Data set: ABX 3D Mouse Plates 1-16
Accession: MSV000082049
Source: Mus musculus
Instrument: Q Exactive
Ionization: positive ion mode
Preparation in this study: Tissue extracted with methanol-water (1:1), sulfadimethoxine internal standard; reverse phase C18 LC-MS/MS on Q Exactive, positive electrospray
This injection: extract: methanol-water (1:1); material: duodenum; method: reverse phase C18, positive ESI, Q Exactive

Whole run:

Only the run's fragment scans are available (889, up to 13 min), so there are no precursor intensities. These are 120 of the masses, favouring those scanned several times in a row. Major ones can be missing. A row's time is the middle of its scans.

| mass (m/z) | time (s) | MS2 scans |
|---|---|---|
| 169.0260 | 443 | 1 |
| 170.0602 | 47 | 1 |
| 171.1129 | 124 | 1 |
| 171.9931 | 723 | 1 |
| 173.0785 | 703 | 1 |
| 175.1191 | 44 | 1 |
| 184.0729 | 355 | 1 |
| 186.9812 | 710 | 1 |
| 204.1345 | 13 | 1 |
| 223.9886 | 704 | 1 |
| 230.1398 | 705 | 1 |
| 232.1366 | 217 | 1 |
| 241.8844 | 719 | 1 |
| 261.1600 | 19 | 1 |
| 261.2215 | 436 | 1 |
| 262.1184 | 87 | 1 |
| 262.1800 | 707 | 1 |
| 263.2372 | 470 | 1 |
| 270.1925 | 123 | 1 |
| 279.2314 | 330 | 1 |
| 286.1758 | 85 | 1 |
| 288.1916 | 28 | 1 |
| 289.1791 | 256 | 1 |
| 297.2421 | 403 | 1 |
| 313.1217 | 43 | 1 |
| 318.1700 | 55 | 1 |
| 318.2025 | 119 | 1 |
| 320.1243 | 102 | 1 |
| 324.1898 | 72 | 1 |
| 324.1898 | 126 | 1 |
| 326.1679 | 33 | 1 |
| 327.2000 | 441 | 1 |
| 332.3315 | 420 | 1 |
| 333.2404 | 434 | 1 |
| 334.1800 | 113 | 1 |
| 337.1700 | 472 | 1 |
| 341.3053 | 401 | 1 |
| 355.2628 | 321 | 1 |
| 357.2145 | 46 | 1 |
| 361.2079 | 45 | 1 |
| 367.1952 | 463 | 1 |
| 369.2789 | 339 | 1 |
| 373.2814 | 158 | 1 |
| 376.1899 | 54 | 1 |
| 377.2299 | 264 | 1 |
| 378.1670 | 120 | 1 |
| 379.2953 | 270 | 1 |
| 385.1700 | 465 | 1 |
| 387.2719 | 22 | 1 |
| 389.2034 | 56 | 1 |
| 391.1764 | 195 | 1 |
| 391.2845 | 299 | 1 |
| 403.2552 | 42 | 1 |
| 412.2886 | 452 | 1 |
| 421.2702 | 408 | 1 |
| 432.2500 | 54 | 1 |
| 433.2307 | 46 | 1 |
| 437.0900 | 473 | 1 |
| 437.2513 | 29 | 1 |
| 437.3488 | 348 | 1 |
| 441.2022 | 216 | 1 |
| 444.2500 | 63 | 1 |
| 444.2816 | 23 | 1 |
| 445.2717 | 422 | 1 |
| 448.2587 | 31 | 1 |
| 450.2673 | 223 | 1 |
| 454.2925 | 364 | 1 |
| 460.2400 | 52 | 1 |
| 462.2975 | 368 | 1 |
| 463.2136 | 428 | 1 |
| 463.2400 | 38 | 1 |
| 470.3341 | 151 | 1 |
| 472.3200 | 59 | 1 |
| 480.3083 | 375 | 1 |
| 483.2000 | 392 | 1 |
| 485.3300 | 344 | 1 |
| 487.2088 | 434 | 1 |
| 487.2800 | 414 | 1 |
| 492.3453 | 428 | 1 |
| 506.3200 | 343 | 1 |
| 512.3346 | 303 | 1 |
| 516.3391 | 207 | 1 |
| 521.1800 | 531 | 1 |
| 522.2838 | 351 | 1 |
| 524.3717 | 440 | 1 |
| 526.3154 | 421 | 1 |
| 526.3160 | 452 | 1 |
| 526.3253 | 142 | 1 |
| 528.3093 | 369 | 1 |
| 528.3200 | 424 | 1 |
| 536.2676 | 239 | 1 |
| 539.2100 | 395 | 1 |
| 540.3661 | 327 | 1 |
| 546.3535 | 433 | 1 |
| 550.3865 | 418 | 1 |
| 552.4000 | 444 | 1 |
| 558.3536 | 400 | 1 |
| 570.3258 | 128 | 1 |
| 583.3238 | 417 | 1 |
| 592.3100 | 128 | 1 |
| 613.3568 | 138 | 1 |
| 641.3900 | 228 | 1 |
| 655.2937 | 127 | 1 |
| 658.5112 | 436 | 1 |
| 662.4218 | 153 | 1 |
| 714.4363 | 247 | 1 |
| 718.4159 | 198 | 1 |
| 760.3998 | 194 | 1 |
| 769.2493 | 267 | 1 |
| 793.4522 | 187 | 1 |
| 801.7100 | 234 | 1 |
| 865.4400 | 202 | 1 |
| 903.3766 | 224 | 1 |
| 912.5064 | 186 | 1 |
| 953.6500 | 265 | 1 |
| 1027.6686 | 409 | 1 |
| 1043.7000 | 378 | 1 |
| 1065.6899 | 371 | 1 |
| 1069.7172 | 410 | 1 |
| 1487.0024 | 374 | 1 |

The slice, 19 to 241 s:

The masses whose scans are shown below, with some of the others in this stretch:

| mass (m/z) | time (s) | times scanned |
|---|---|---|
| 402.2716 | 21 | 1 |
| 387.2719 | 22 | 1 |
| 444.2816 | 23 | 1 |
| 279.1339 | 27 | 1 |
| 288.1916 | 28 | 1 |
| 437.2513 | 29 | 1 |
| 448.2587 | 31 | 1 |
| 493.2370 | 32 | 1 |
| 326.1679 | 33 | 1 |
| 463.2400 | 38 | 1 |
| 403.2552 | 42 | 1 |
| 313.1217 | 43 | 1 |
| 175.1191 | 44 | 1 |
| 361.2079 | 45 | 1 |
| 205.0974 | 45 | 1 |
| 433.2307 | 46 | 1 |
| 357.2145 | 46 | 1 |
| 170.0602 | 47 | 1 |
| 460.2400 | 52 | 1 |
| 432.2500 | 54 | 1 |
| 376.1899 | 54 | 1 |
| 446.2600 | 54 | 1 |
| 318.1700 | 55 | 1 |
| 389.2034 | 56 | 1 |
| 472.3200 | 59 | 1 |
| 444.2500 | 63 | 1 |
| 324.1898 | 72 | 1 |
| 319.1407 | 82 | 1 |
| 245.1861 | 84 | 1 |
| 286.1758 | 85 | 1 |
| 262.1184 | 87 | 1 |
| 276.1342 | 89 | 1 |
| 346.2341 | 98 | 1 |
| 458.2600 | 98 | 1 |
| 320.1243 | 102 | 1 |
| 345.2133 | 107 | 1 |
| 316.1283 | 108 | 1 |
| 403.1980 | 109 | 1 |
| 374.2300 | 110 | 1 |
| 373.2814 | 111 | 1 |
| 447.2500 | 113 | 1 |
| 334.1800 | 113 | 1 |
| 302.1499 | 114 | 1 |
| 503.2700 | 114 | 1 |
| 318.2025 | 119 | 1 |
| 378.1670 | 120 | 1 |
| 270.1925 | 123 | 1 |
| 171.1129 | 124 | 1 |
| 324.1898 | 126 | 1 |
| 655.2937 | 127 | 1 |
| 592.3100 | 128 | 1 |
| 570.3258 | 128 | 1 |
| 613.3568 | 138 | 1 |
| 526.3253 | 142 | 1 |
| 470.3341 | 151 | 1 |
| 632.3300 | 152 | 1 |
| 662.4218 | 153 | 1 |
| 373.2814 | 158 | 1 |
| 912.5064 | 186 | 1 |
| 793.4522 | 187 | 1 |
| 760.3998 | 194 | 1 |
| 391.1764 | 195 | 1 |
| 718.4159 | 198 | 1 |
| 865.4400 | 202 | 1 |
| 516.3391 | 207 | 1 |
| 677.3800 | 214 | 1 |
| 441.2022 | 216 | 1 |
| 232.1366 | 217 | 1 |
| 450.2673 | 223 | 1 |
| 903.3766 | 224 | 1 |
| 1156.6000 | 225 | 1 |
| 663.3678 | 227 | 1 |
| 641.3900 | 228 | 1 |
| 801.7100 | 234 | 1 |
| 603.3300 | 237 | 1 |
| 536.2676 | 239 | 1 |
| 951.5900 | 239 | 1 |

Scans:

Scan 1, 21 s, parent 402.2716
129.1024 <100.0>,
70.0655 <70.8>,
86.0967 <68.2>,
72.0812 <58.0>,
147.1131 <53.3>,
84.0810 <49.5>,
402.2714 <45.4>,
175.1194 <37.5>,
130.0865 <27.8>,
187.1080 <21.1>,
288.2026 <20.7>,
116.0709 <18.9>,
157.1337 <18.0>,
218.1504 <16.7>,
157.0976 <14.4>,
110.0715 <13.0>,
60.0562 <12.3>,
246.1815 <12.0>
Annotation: Tentative composition C18H36N5O5+. Estimated probability 0.70.
Fragment ions: 402.2714 C18H36N5O5+ (precursor); 288.2026 C12H26N5O3+; 246.1815 C11H24N3O3+; 218.1504 C9H20N3O3+; 187.1080 C8H15N2O3+; 175.1194 C6H15N4O2+; 157.1337 C8H17N2O+; 157.0976 C7H13N2O2+; 147.1131 C6H15N2O2+; 130.0865 C6H12NO2+; 116.0709 C5H10NO2+; 110.0715 C5H8N3+; 86.0967 C5H12N+; 84.0810 C5H10N+; 72.0812 C4H10N+; 70.0655 C4H8N+

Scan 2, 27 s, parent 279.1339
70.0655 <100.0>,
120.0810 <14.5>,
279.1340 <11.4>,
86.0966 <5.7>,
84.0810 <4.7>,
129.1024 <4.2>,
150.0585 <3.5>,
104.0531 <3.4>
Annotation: [M+H]+ of C14H18N2O4; a weak lead is prolyltyrosine, O=C(O)C(Cc1ccc(O)cc1)NC(=O)C1CCCN1 or something close to it. Estimated probability 0.66. Likely class: Carboxylic acids and derivatives.
Fragment ions: 279.1340 C14H19N2O4+ (precursor); 120.0810 C8H10N+; 86.0966 C5H12N+; 84.0810 C5H10N+; 70.0655 C4H8N+

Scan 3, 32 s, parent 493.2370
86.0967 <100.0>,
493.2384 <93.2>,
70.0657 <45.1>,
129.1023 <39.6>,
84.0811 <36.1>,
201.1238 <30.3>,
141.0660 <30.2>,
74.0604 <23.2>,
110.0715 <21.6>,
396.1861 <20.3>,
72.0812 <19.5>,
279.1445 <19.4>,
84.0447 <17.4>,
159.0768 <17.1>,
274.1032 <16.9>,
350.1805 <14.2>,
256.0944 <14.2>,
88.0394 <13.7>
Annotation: Likely formula C20H34N6O7 ([M+Na]+, ion C20H34N6NaO7+). Estimated probability 0.79. Likely class: Polypeptides. A better scan would help confirm this.
Fragment ions: 493.2384 C20H34N6NaO7+ (precursor); 396.1861 C15H27N5NaO6+ (loss of C5H7NO); 350.1805 C14H25N5NaO4+; 274.1032 C10H16N3O6+; 256.0944 C13H15NNaO3+; 201.1238 C9H17N2O3+; 159.0768 C6H11N2O3+; 141.0660 C6H9N2O2+; 110.0715 C5H8N3+; 88.0394 C3H6NO2+; 86.0967 C5H12N+; 84.0811 C5H10N+; 84.0447 C4H6NO+; 74.0604 C3H8NO+; 72.0812 C4H10N+; 70.0657 C4H8N+

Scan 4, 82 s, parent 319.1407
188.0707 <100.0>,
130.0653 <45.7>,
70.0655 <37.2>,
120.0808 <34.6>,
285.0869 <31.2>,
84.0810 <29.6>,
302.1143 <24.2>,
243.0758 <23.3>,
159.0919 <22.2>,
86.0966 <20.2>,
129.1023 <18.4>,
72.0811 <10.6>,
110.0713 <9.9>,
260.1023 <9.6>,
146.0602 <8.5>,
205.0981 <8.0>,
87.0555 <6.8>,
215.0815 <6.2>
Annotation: Likely Asn-Trp, NC(=O)CC(N)C(=O)NC(Cc1c[nH]c2ccccc12)C(=O)O or a close isomer (C15H18N4O4, [M+H]+). Estimated probability 0.73. Likely class: Carboxylic acids and derivatives.
Fragment ions: 302.1143 C15H16N3O4+ (loss of NH3); 260.1023 C13H14N3O3+ (loss of C2H5NO); 243.0758 C13H11N2O3+ (loss of C2H8N2O); 215.0815 C12H11N2O2+; 205.0981 C11H13N2O2+; 188.0707 C11H10NO2+; 159.0919 C10H11N2+; 146.0602 C9H8NO+; 130.0653 C9H8N+; 120.0808 C8H10N+; 110.0713 C5H8N3+; 87.0555 C3H7N2O+; 86.0966 C5H12N+; 84.0810 C5H10N+; 72.0811 C4H10N+; 70.0655 C4H8N+

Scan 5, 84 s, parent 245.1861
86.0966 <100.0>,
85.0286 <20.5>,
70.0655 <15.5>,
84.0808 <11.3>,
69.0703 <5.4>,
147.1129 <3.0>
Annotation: [M+H]+ of C12H24N2O3; a weak lead is Leucylleucine, CC(C)CC(N)C(=O)NC(CC(C)C)C(=O)O or something close to it. Estimated probability 0.54.
Fragment ions: 86.0966 C5H12N+; 85.0286 C4H5O2+; 84.0808 C5H10N+; 70.0655 C4H8N+; 69.0703 C5H9+

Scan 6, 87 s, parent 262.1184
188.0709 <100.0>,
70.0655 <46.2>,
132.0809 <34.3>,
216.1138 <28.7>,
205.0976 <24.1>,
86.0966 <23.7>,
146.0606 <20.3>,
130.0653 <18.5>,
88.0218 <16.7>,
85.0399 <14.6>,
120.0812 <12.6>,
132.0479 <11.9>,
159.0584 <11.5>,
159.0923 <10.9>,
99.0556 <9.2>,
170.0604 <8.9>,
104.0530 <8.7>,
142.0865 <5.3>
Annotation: [M+H]+ of C13H15N3O3; a weak lead is Glycyl-tryptophan, NCC(=O)NC(Cc1c[nH]c2ccccc12)C(=O)O or something close to it. Estimated probability 0.63.
Fragment ions: 216.1138 C12H14N3O+ (loss of CH2O2); 205.0976 C11H13N2O2+ (loss of C2H3NO); 188.0709 C11H10NO2+ (loss of C2H6N2O); 170.0604 C11H8NO+ (loss of C2H8N2O2); 159.0923 C10H11N2+; 146.0606 C9H8NO+; 142.0865 C7H12NO2+; 132.0809 C9H10N+; 130.0653 C9H8N+; 120.0812 C8H10N+; 99.0556 C4H7N2O+; 86.0966 C5H12N+; 85.0399 C3H5N2O+; 70.0655 C4H8N+

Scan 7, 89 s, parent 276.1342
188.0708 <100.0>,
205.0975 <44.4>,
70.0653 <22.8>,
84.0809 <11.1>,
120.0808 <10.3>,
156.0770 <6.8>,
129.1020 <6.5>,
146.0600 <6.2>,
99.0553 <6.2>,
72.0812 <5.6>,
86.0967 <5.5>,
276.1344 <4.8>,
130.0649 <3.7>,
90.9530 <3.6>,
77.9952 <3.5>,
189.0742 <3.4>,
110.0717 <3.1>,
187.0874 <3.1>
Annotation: Likely Alanyl-tryptophan, CC(N)C(=O)NC(Cc1c[nH]c2ccccc12)C(=O)O or a close isomer (C14H17N3O3, [M+H]+). Estimated probability 0.72.
Fragment ions: 276.1344 C14H18N3O3+ (precursor); 205.0975 C11H13N2O2+ (loss of C3H5NO); 188.0708 C11H10NO2+ (loss of C3H8N2O); 156.0770 C6H10N3O2+; 146.0600 C9H8NO+; 120.0808 C8H10N+; 99.0553 C4H7N2O+; 86.0967 C5H12N+; 84.0809 C5H10N+; 72.0812 C4H10N+; 70.0653 C4H8N+

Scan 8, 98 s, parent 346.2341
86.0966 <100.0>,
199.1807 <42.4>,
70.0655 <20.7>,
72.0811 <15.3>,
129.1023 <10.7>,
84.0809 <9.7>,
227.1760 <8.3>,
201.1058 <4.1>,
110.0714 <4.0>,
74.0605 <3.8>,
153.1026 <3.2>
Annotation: [M+H]+ of C16H31N3O5; a weak lead is Leu-Leu-Thr, CC(C)CC(N)C(=O)NC(CC(C)C)C(=O)NC(C(=O)O)C(C)O or something close to it. Estimated probability 0.50.
Fragment ions: 227.1760 C12H23N2O2+; 199.1807 C11H23N2O+; 110.0714 C5H8N3+; 86.0966 C5H12N+; 84.0809 C5H10N+; 72.0811 C4H10N+; 70.0655 C4H8N+

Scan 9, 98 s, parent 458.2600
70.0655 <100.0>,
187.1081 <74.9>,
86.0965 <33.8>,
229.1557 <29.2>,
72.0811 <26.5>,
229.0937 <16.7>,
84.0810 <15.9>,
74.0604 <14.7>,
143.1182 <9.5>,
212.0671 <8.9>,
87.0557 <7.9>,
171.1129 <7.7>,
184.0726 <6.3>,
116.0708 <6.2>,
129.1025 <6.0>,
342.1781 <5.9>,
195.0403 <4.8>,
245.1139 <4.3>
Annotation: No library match. No formula scored well. Fragments with one fitting formula: 171.1129 C8H15N2O2+, 143.1182 C7H15N2O+, 116.0708 C5H10NO2+, 87.0557 C3H7N2O+, 86.0965 C5H12N+, 84.0810 C5H10N+, 74.0604 C3H8NO+, 72.0811 C4H10N+, 70.0655 C4H8N+.

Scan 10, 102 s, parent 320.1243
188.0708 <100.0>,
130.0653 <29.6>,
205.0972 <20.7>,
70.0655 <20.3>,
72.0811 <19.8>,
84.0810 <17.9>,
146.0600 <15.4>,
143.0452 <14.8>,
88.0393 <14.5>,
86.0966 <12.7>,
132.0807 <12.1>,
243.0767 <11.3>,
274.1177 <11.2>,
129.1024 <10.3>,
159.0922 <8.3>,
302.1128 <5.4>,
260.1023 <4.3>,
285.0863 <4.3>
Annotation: Likely aspartyltryptophan, NC(CC(=O)O)C(=O)NC(Cc1c[nH]c2ccccc12)C(=O)O or a close isomer (C15H17N3O5, [M+H]+). Estimated probability 0.72.
Fragment ions: 302.1128 C15H16N3O4+ (loss of H2O); 285.0863 C15H13N2O4+ (loss of H2O + NH3); 274.1177 C14H16N3O3+ (loss of CH2O2); 260.1023 C13H14N3O3+ (loss of C2H4O2); 243.0767 C13H11N2O3+ (loss of C2H7NO2); 205.0972 C11H13N2O2+; 188.0708 C11H10NO2+; 159.0922 C10H11N2+; 146.0600 C9H8NO+; 143.0452 C5H7N2O3+; 132.0807 C9H10N+; 130.0653 C9H8N+; 88.0393 C3H6NO2+; 86.0966 C5H12N+; 84.0810 C5H10N+; 72.0811 C4H10N+; 70.0655 C4H8N+

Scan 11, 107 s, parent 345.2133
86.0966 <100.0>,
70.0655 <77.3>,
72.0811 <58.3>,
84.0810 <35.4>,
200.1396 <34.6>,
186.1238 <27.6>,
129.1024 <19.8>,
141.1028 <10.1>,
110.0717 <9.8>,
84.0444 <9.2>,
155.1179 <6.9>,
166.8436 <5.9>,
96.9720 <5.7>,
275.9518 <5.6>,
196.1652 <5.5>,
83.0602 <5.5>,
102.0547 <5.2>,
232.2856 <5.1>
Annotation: [M+H]+ of C15H28N4O5; a weak lead is Ile-Asn-Val, CCC(C)C(N)C(=O)NC(CC(N)=O)C(=O)NC(C(=O)O)C(C)C or something close to it. A better scan would help confirm this. Estimated probability 0.51.
Fragment ions: 200.1396 C9H18N3O2+; 186.1238 C8H16N3O2+; 155.1179 C8H15N2O+; 141.1028 C7H13N2O+; 110.0717 C5H8N3+; 102.0547 C4H8NO2+; 86.0966 C5H12N+; 84.0810 C5H10N+; 84.0444 C4H6NO+; 83.0602 C4H7N2+; 72.0811 C4H10N+; 70.0655 C4H8N+
Candidates for C15H28N4O5 [M+H]+, with the chance of each: Ile-Asn-Val, CCC(C)C(N)C(=O)NC(CC(N)=O)C(=O)NC(C(=O)O)C(C)C (0.31); Leu-Asn-Val, CC(C)CC(N)C(=O)NC(CC(N)=O)C(=O)NC(C(=O)O)C(C)C (0.06); other (0.63)

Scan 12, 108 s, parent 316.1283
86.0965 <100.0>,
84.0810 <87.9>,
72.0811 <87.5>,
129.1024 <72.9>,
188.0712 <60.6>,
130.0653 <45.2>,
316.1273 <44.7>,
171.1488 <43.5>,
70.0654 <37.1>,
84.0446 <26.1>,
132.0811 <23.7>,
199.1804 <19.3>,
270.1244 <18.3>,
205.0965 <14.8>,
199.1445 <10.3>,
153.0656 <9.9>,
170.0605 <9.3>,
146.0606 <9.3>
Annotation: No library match. Formula candidates: C16H18N3O4+ 0.25. Fragments with one fitting formula: 132.0811 C9H10N+, 130.0653 C9H8N+, 86.0965 C5H12N+, 84.0810 C5H10N+, 84.0446 C4H6NO+, 72.0811 C4H10N+, 70.0654 C4H8N+.

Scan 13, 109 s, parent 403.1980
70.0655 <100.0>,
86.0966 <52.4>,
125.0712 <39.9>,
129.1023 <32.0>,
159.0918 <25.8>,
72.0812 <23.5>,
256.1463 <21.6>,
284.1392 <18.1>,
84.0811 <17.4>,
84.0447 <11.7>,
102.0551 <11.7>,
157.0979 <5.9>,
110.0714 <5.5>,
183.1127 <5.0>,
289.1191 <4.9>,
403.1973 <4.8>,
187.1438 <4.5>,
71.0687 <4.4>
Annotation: Likely CC(O)C(NC(=O)C(Cc1c[nH]c2ccccc12)NC(=O)C1CCCN1)C(=O)O or a close isomer (C20H26N4O5, [M+H]+). Estimated probability 0.73. Likely class: Carboxylic acids and derivatives.
Fragment ions: 403.1973 C20H27N4O5+ (precursor); 289.1191 C15H17N2O4+; 284.1392 C16H18N3O2+; 256.1463 C17H20O2+•; 187.1438 C9H19N2O2+; 183.1127 C9H15N2O2+; 159.0918 C10H11N2+; 157.0979 C7H13N2O2+; 125.0712 C6H9N2O+; 110.0714 C5H8N3+; 102.0551 C4H8NO2+; 86.0966 C5H12N+; 84.0811 C5H10N+; 84.0447 C4H6NO+; 72.0812 C4H10N+; 70.0655 C4H8N+

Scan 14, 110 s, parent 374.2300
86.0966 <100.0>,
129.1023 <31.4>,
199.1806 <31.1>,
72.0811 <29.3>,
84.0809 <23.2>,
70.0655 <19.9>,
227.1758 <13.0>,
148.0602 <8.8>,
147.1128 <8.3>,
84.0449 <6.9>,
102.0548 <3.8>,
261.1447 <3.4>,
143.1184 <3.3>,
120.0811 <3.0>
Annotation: [M+H]+ of C17H31N3O6; a weak lead is Ile-Ile-Glu, CCC(C)C(N)C(=O)NC(C(=O)NC(CCC(=O)O)C(=O)O)C(C)CC or something close to it. Estimated probability 0.51.
Fragment ions: 227.1758 C12H23N2O2+; 199.1806 C11H23N2O+; 148.0602 C5H10NO4+; 147.1128 C6H15N2O2+; 86.0966 C5H12N+; 84.0809 C5H10N+; 84.0449 C4H6NO+; 72.0811 C4H10N+; 70.0655 C4H8N+
Candidates for C17H31N3O6 [M+H]+, with the chance of each: Ile-Ile-Glu, CCC(C)C(N)C(=O)NC(C(=O)NC(CCC(=O)O)C(=O)O)C(C)CC (0.16); Leu-Leu-Glu, CC(C)CC(N)C(=O)NC(CC(C)C)C(=O)NC(CCC(=O)O)C(=O)O (0.10); Ile-Leu-Glu, CCC(C)C(N)C(=O)NC(CC(C)C)C(=O)NC(CCC(=O)O)C(=O)O (0.07); Leu-Ile-Glu, CCC(C)C(NC(=O)C(N)CC(C)C)C(=O)NC(CCC(=O)O)C(=O)O (0.05); other (0.62)

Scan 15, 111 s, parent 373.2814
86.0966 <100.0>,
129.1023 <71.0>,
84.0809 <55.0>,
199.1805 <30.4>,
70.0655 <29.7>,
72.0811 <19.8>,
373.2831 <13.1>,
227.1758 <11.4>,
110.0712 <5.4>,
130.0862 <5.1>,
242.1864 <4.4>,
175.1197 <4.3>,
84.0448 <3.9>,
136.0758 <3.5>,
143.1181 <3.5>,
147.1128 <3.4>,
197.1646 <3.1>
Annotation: Likely formula C18H36N4O4 ([M+H]+, ion C18H37N4O4+). Estimated probability 0.97.
Fragment ions: 373.2831 C18H37N4O4+ (precursor); 242.1864 C12H24N3O2+; 227.1758 C12H23N2O2+; 199.1805 C11H23N2O+; 175.1197 C6H15N4O2+; 130.0862 C6H12NO2+; 110.0712 C5H8N3+; 86.0966 C5H12N+; 84.0809 C5H10N+; 72.0811 C4H10N+; 70.0655 C4H8N+
Candidates for C18H36N4O4 [M+H]+, with the chance of each: Lys-Leu-Leu, CC(C)CC(NC(=O)C(CC(C)C)NC(=O)C(N)CCCCN)C(=O)O (0.08); Lys-Leu-Ile, CCC(C)C(NC(=O)C(CC(C)C)NC(=O)C(N)CCCCN)C(=O)O (0.04); Lys-Ile-Leu, CCC(C)C(NC(=O)C(N)CCCCN)C(=O)NC(CC(C)C)C(=O)O (0.04); Lys-Ile-Ile, CCC(C)C(NC(=O)C(NC(=O)C(N)CCCCN)C(C)CC)C(=O)O (0.04); other (0.80)

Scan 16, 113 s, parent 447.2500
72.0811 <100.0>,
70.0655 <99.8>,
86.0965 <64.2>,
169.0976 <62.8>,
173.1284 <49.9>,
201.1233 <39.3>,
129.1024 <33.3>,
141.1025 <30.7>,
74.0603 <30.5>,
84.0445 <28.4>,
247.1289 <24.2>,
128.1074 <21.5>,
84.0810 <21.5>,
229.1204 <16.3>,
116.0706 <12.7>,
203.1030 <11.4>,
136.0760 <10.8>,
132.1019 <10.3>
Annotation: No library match. Formula candidates: C24H35N2O6+ 0.26. Fragments with one fitting formula: 169.0976 C8H13N2O2+, 141.1025 C7H13N2O+, 136.0760 C8H10NO+, 132.1019 C6H14NO2+, 128.1074 C7H14NO+, 116.0706 C5H10NO2+, 86.0965 C5H12N+, 84.0810 C5H10N+, 84.0445 C4H6NO+, 74.0603 C3H8NO+, 72.0811 C4H10N+, 70.0655 C4H8N+.

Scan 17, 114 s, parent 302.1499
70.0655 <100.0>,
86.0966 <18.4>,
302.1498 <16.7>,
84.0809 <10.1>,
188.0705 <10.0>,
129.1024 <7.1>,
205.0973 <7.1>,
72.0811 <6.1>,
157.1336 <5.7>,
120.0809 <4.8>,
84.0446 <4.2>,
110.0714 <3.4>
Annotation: Likely prolyltryptophan, O=C(O)C(Cc1c[nH]c2ccccc12)NC(=O)C1CCCN1 or a close isomer (C16H19N3O3, [M+H]+). Estimated probability 0.74.
Fragment ions: 302.1498 C16H20N3O3+ (precursor); 205.0973 C11H13N2O2+ (loss of C5H7NO); 188.0705 C11H10NO2+; 120.0809 C8H10N+; 86.0966 C5H12N+; 84.0809 C5H10N+; 84.0446 C4H6NO+; 72.0811 C4H10N+; 70.0655 C4H8N+

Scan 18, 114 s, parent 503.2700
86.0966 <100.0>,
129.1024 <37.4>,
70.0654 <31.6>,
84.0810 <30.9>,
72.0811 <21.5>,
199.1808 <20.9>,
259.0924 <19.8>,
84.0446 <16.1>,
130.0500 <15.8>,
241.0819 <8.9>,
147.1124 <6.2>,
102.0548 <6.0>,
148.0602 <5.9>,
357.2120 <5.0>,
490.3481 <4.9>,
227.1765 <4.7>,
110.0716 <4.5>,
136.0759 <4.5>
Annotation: Tentative composition C22H39N4O9+. Estimated probability 0.62.
Fragment ions: 357.2120 C15H33O9+; 259.0924 C10H15N2O6+; 241.0819 C10H13N2O5+; 227.1765 C12H23N2O2+; 199.1808 C11H23N2O+; 148.0602 C5H10NO4+; 147.1124 C6H15N2O2+; 136.0759 C8H10NO+; 130.0500 C5H8NO3+; 110.0716 C5H8N3+; 102.0548 C4H8NO2+; 86.0966 C5H12N+; 84.0810 C5H10N+; 84.0446 C4H6NO+; 72.0811 C4H10N+; 70.0654 C4H8N+
Candidates for C22H38N4O9 [M+H]+, with the chance of each: CC(C)CC(N)C(=O)NC(CC(C)C)C(=O)NC(CCC(=O)O)C(=O)NC(CCC(=O)O)C(=O)O (in silico) (0.14); other (0.86)

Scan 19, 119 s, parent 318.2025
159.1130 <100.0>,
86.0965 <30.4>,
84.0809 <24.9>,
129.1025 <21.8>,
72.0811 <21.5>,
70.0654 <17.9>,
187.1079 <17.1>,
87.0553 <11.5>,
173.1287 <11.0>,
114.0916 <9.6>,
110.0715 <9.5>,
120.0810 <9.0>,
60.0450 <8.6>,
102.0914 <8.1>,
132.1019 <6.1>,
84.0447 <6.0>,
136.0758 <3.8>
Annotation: Likely formula C14H27N3O5 ([M+H]+, ion C14H28N3O5+). Estimated probability 0.95.
Fragment ions: 187.1079 C8H15N2O3+; 173.1287 C8H17N2O2+; 159.1130 C7H15N2O2+; 132.1019 C6H14NO2+; 120.0810 C8H10N+; 114.0916 C6H12NO+; 110.0715 C5H8N3+; 102.0914 C5H12NO+; 87.0553 C3H7N2O+; 86.0965 C5H12N+; 84.0809 C5H10N+; 84.0447 C4H6NO+; 72.0811 C4H10N+; 70.0654 C4H8N+; 60.0450 C2H6NO+
Candidates for C14H27N3O5 [M+H]+, with the chance of each: Ser-Val-Ile, CCC(C)C(NC(=O)C(NC(=O)C(N)CO)C(C)C)C(=O)O (0.20); Ser-Val-Leu, CC(C)CC(NC(=O)C(NC(=O)C(N)CO)C(C)C)C(=O)O (0.15); Ser-Leu-Val, CC(C)CC(NC(=O)C(N)CO)C(=O)NC(C(=O)O)C(C)C (0.07); other (0.58)

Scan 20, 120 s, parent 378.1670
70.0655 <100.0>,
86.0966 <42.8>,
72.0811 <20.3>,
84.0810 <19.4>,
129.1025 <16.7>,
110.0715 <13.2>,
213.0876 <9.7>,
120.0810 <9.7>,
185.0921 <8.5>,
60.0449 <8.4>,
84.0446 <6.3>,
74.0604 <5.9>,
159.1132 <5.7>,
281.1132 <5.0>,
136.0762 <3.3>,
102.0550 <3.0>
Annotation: Likely Pro-Asp-Phe, O=C(O)CC(NC(=O)C1CCCN1)C(=O)NC(Cc1ccccc1)C(=O)O or a close isomer (C18H23N3O6, [M+H]+). Estimated probability 0.74.
Fragment ions: 281.1132 C13H17N2O5+ (loss of C5H7NO); 213.0876 C9H13N2O4+; 185.0921 C8H13N2O3+; 159.1132 C7H15N2O2+; 120.0810 C8H10N+; 110.0715 C5H8N3+; 86.0966 C5H12N+; 84.0810 C5H10N+; 84.0446 C4H6NO+; 74.0604 C3H8NO+; 72.0811 C4H10N+; 70.0655 C4H8N+; 60.0449 C2H6NO+

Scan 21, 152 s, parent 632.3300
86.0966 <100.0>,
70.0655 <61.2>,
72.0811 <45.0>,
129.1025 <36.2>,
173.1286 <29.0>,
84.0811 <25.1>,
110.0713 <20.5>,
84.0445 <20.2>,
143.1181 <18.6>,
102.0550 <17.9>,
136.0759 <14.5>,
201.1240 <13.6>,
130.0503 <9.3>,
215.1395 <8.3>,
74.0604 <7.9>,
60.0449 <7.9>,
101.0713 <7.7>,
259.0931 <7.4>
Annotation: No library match. No formula scored well. Fragments with one fitting formula: 173.1286 C8H17N2O2+, 143.1181 C7H15N2O+, 136.0759 C8H10NO+, 130.0503 C5H8NO3+, 110.0713 C5H8N3+, 102.0550 C4H8NO2+, 101.0713 C4H9N2O+, 86.0966 C5H12N+, 84.0811 C5H10N+, 84.0445 C4H6NO+, 74.0604 C3H8NO+, 72.0811 C4H10N+, 70.0655 C4H8N+, 60.0449 C2H6NO+.

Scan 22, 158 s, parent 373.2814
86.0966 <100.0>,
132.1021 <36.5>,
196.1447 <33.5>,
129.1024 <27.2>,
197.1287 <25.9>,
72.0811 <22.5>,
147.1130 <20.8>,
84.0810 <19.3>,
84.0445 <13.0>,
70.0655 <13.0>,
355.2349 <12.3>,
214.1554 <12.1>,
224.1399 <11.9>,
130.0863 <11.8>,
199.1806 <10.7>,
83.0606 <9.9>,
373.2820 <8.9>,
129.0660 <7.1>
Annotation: [M+H]+ of C18H36N4O4; a weak lead is isoleucylleucyllysine, CCC(C)C(N)C(=O)NC(CC(C)C)C(=O)NC(CCCCN)C(=O)O or something close to it. Estimated probability 0.51.
Fragment ions: 373.2820 C18H37N4O4+ (precursor); 214.1554 C10H20N3O2+; 199.1806 C11H23N2O+; 197.1287 C10H17N2O2+; 196.1447 C10H18N3O+; 147.1130 C6H15N2O2+; 132.1021 C6H14NO2+; 130.0863 C6H12NO2+; 129.0660 C5H9N2O2+; 86.0966 C5H12N+; 84.0810 C5H10N+; 84.0445 C4H6NO+; 83.0606 C4H7N2+; 72.0811 C4H10N+; 70.0655 C4H8N+

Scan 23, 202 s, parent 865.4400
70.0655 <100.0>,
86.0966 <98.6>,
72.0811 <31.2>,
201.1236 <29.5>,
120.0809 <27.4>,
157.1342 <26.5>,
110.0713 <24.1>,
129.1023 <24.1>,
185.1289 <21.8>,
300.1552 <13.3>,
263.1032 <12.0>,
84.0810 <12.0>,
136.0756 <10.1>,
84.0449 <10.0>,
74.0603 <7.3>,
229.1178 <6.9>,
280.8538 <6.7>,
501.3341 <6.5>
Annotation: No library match. No formula scored well. Fragments with one fitting formula: 157.1342 C8H17N2O+, 120.0809 C8H10N+, 110.0713 C5H8N3+, 86.0966 C5H12N+, 84.0810 C5H10N+, 84.0449 C4H6NO+, 74.0603 C3H8NO+, 72.0811 C4H10N+, 70.0655 C4H8N+.

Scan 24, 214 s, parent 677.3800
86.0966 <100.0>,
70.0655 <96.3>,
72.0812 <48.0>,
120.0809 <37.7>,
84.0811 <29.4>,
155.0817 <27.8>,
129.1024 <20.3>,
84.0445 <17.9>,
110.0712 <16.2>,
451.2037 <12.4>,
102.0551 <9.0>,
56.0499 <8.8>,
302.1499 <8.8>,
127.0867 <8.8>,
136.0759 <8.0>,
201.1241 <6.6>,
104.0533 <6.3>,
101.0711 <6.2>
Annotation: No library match. No formula scored well. Fragments with one fitting formula: 155.0817 C7H11N2O2+, 136.0759 C8H10NO+, 127.0867 C6H11N2O+, 120.0809 C8H10N+, 110.0712 C5H8N3+, 102.0551 C4H8NO2+, 101.0711 C4H9N2O+, 86.0966 C5H12N+, 84.0811 C5H10N+, 84.0445 C4H6NO+, 72.0812 C4H10N+, 70.0655 C4H8N+, 56.0499 C3H6N+.

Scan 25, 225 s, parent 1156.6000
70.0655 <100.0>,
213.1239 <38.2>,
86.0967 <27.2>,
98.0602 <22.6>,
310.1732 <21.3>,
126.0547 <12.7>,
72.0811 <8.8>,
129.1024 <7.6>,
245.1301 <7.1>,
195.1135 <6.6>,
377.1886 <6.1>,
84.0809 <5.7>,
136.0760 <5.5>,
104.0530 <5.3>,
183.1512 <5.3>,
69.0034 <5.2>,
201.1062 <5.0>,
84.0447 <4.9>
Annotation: Tentative composition C53H82N13O16+. Estimated probability 0.56.
Fragment ions: 213.1239 C10H17N2O3+; 195.1135 C10H15N2O2+; 136.0760 C8H10NO+; 126.0547 C6H8NO2+; 98.0602 C5H8NO+; 86.0967 C5H12N+; 84.0809 C5H10N+; 84.0447 C4H6NO+; 72.0811 C4H10N+; 70.0655 C4H8N+

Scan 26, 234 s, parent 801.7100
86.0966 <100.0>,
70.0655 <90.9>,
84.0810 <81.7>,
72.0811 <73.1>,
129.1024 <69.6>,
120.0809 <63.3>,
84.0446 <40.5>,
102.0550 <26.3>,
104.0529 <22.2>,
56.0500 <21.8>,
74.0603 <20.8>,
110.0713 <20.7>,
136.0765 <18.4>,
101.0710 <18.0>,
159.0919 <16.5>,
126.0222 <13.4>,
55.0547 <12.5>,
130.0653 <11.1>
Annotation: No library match. No formula scored well. Fragments with one fitting formula: 159.0919 C10H11N2+, 136.0765 C8H10NO+, 130.0653 C9H8N+, 120.0809 C8H10N+, 110.0713 C5H8N3+, 102.0550 C4H8NO2+, 101.0710 C4H9N2O+, 86.0966 C5H12N+, 84.0810 C5H10N+, 84.0446 C4H6NO+, 74.0603 C3H8NO+, 72.0811 C4H10N+, 70.0655 C4H8N+, 56.0500 C3H6N+, 55.0547 C4H7+.

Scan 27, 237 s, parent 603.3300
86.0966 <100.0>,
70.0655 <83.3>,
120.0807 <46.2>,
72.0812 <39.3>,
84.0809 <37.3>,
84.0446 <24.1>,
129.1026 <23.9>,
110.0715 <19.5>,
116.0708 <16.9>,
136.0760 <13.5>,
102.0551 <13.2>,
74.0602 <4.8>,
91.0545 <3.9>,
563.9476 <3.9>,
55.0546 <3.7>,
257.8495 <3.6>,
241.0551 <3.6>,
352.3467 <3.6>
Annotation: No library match. No formula scored well. Fragments with one fitting formula: 136.0760 C8H10NO+, 120.0807 C8H10N+, 116.0708 C5H10NO2+, 110.0715 C5H8N3+, 102.0551 C4H8NO2+, 86.0966 C5H12N+, 84.0809 C5H10N+, 84.0446 C4H6NO+, 72.0812 C4H10N+, 70.0655 C4H8N+.

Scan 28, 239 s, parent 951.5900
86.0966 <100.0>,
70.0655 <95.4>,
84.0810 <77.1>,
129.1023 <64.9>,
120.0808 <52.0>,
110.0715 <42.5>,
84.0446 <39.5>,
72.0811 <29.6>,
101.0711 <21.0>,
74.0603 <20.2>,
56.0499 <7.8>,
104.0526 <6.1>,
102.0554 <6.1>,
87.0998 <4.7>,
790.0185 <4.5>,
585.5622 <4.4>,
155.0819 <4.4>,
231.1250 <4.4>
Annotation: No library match. No formula scored well. Fragments with one fitting formula: 120.0808 C8H10N+, 110.0715 C5H8N3+, 102.0554 C4H8NO2+, 101.0711 C4H9N2O+, 86.0966 C5H12N+, 84.0810 C5H10N+, 84.0446 C4H6NO+, 74.0603 C3H8NO+, 72.0811 C4H10N+, 70.0655 C4H8N+, 56.0499 C3H6N+.

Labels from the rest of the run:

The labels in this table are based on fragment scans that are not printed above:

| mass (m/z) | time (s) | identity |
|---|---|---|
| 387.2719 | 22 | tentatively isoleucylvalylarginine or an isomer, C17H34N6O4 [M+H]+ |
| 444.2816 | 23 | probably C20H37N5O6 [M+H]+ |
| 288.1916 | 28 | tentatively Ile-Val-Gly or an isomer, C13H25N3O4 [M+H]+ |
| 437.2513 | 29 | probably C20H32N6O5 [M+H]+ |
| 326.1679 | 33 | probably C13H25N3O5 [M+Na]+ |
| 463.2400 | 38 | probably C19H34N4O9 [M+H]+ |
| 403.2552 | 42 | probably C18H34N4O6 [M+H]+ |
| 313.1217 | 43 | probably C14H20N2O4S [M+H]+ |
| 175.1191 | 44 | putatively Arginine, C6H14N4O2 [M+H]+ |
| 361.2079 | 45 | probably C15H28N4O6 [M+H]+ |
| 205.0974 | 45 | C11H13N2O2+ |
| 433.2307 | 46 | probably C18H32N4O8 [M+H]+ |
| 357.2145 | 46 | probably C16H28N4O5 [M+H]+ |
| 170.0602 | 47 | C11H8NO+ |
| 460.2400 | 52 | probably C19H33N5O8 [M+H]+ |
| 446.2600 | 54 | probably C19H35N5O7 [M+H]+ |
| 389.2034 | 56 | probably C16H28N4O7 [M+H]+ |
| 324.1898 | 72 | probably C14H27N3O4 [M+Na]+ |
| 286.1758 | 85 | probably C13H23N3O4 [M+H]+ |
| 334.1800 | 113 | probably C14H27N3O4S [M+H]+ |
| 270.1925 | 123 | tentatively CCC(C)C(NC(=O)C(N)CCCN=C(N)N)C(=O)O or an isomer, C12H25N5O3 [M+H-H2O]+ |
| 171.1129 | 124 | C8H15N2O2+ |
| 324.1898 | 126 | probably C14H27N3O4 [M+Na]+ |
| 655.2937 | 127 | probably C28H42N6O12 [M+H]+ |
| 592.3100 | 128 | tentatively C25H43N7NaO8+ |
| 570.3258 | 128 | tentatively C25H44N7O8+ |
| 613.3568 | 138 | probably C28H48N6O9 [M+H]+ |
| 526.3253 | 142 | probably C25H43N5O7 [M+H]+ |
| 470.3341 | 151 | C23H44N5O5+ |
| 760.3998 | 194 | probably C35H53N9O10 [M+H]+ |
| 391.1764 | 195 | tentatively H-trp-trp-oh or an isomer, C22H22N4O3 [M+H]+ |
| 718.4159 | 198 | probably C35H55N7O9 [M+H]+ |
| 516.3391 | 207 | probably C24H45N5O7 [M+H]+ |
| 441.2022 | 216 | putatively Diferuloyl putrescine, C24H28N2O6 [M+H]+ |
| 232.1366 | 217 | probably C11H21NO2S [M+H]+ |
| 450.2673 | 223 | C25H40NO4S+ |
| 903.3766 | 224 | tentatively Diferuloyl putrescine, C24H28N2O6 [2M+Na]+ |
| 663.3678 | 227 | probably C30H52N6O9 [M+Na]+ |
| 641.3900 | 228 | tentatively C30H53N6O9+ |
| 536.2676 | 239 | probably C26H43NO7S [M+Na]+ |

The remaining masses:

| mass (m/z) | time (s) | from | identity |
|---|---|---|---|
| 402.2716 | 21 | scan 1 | tentatively C18H36N5O5+ |
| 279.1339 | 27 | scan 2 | tentatively prolyltyrosine or an isomer, C14H18N2O4 [M+H]+ |
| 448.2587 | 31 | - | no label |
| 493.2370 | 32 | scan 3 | probably C20H34N6O7 [M+Na]+ |
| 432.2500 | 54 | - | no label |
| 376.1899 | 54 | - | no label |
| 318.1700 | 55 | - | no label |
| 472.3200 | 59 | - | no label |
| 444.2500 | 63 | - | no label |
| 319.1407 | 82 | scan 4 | likely Asn-Trp or an isomer, C15H18N4O4 [M+H]+ |
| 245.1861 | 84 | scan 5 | tentatively Leucylleucine or an isomer, C12H24N2O3 [M+H]+ |
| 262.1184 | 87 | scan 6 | tentatively Glycyl-tryptophan or an isomer, C13H15N3O3 [M+H]+ |
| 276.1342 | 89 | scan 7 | likely Alanyl-tryptophan or an isomer, C14H17N3O3 [M+H]+ |
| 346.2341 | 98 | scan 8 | tentatively Leu-Leu-Thr or an isomer, C16H31N3O5 [M+H]+ |
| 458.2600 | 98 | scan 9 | no label |
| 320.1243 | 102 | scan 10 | likely aspartyltryptophan or an isomer, C15H17N3O5 [M+H]+ |
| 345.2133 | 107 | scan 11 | tentatively Ile-Asn-Val or an isomer, C15H28N4O5 [M+H]+ |
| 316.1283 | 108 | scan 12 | no label |
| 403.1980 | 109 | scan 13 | likely CC(O)C(NC(=O)C(Cc1c[nH]c2ccccc12)NC(=O)C1CCCN1)C(=O)O or an isomer, C20H26N4O5 [M+H]+ |
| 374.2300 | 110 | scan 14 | tentatively Ile-Ile-Glu or an isomer, C17H31N3O6 [M+H]+ |
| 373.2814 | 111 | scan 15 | probably C18H36N4O4 [M+H]+ |
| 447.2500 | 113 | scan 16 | no label |
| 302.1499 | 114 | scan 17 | likely prolyltryptophan or an isomer, C16H19N3O3 [M+H]+ |
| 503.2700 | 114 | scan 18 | tentatively C22H39N4O9+ |
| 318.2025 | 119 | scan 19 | probably C14H27N3O5 [M+H]+ |
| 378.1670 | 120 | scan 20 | likely Pro-Asp-Phe or an isomer, C18H23N3O6 [M+H]+ |
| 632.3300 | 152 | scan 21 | no label |
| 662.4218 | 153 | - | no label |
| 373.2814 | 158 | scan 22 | tentatively isoleucylleucyllysine or an isomer, C18H36N4O4 [M+H]+ |
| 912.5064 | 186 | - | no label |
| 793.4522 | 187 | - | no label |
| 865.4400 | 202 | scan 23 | no label |
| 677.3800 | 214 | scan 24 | no label |
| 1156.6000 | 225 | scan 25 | tentatively C53H82N13O16+ |
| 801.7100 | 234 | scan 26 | no label |
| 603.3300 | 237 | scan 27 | no label |
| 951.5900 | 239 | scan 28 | no label |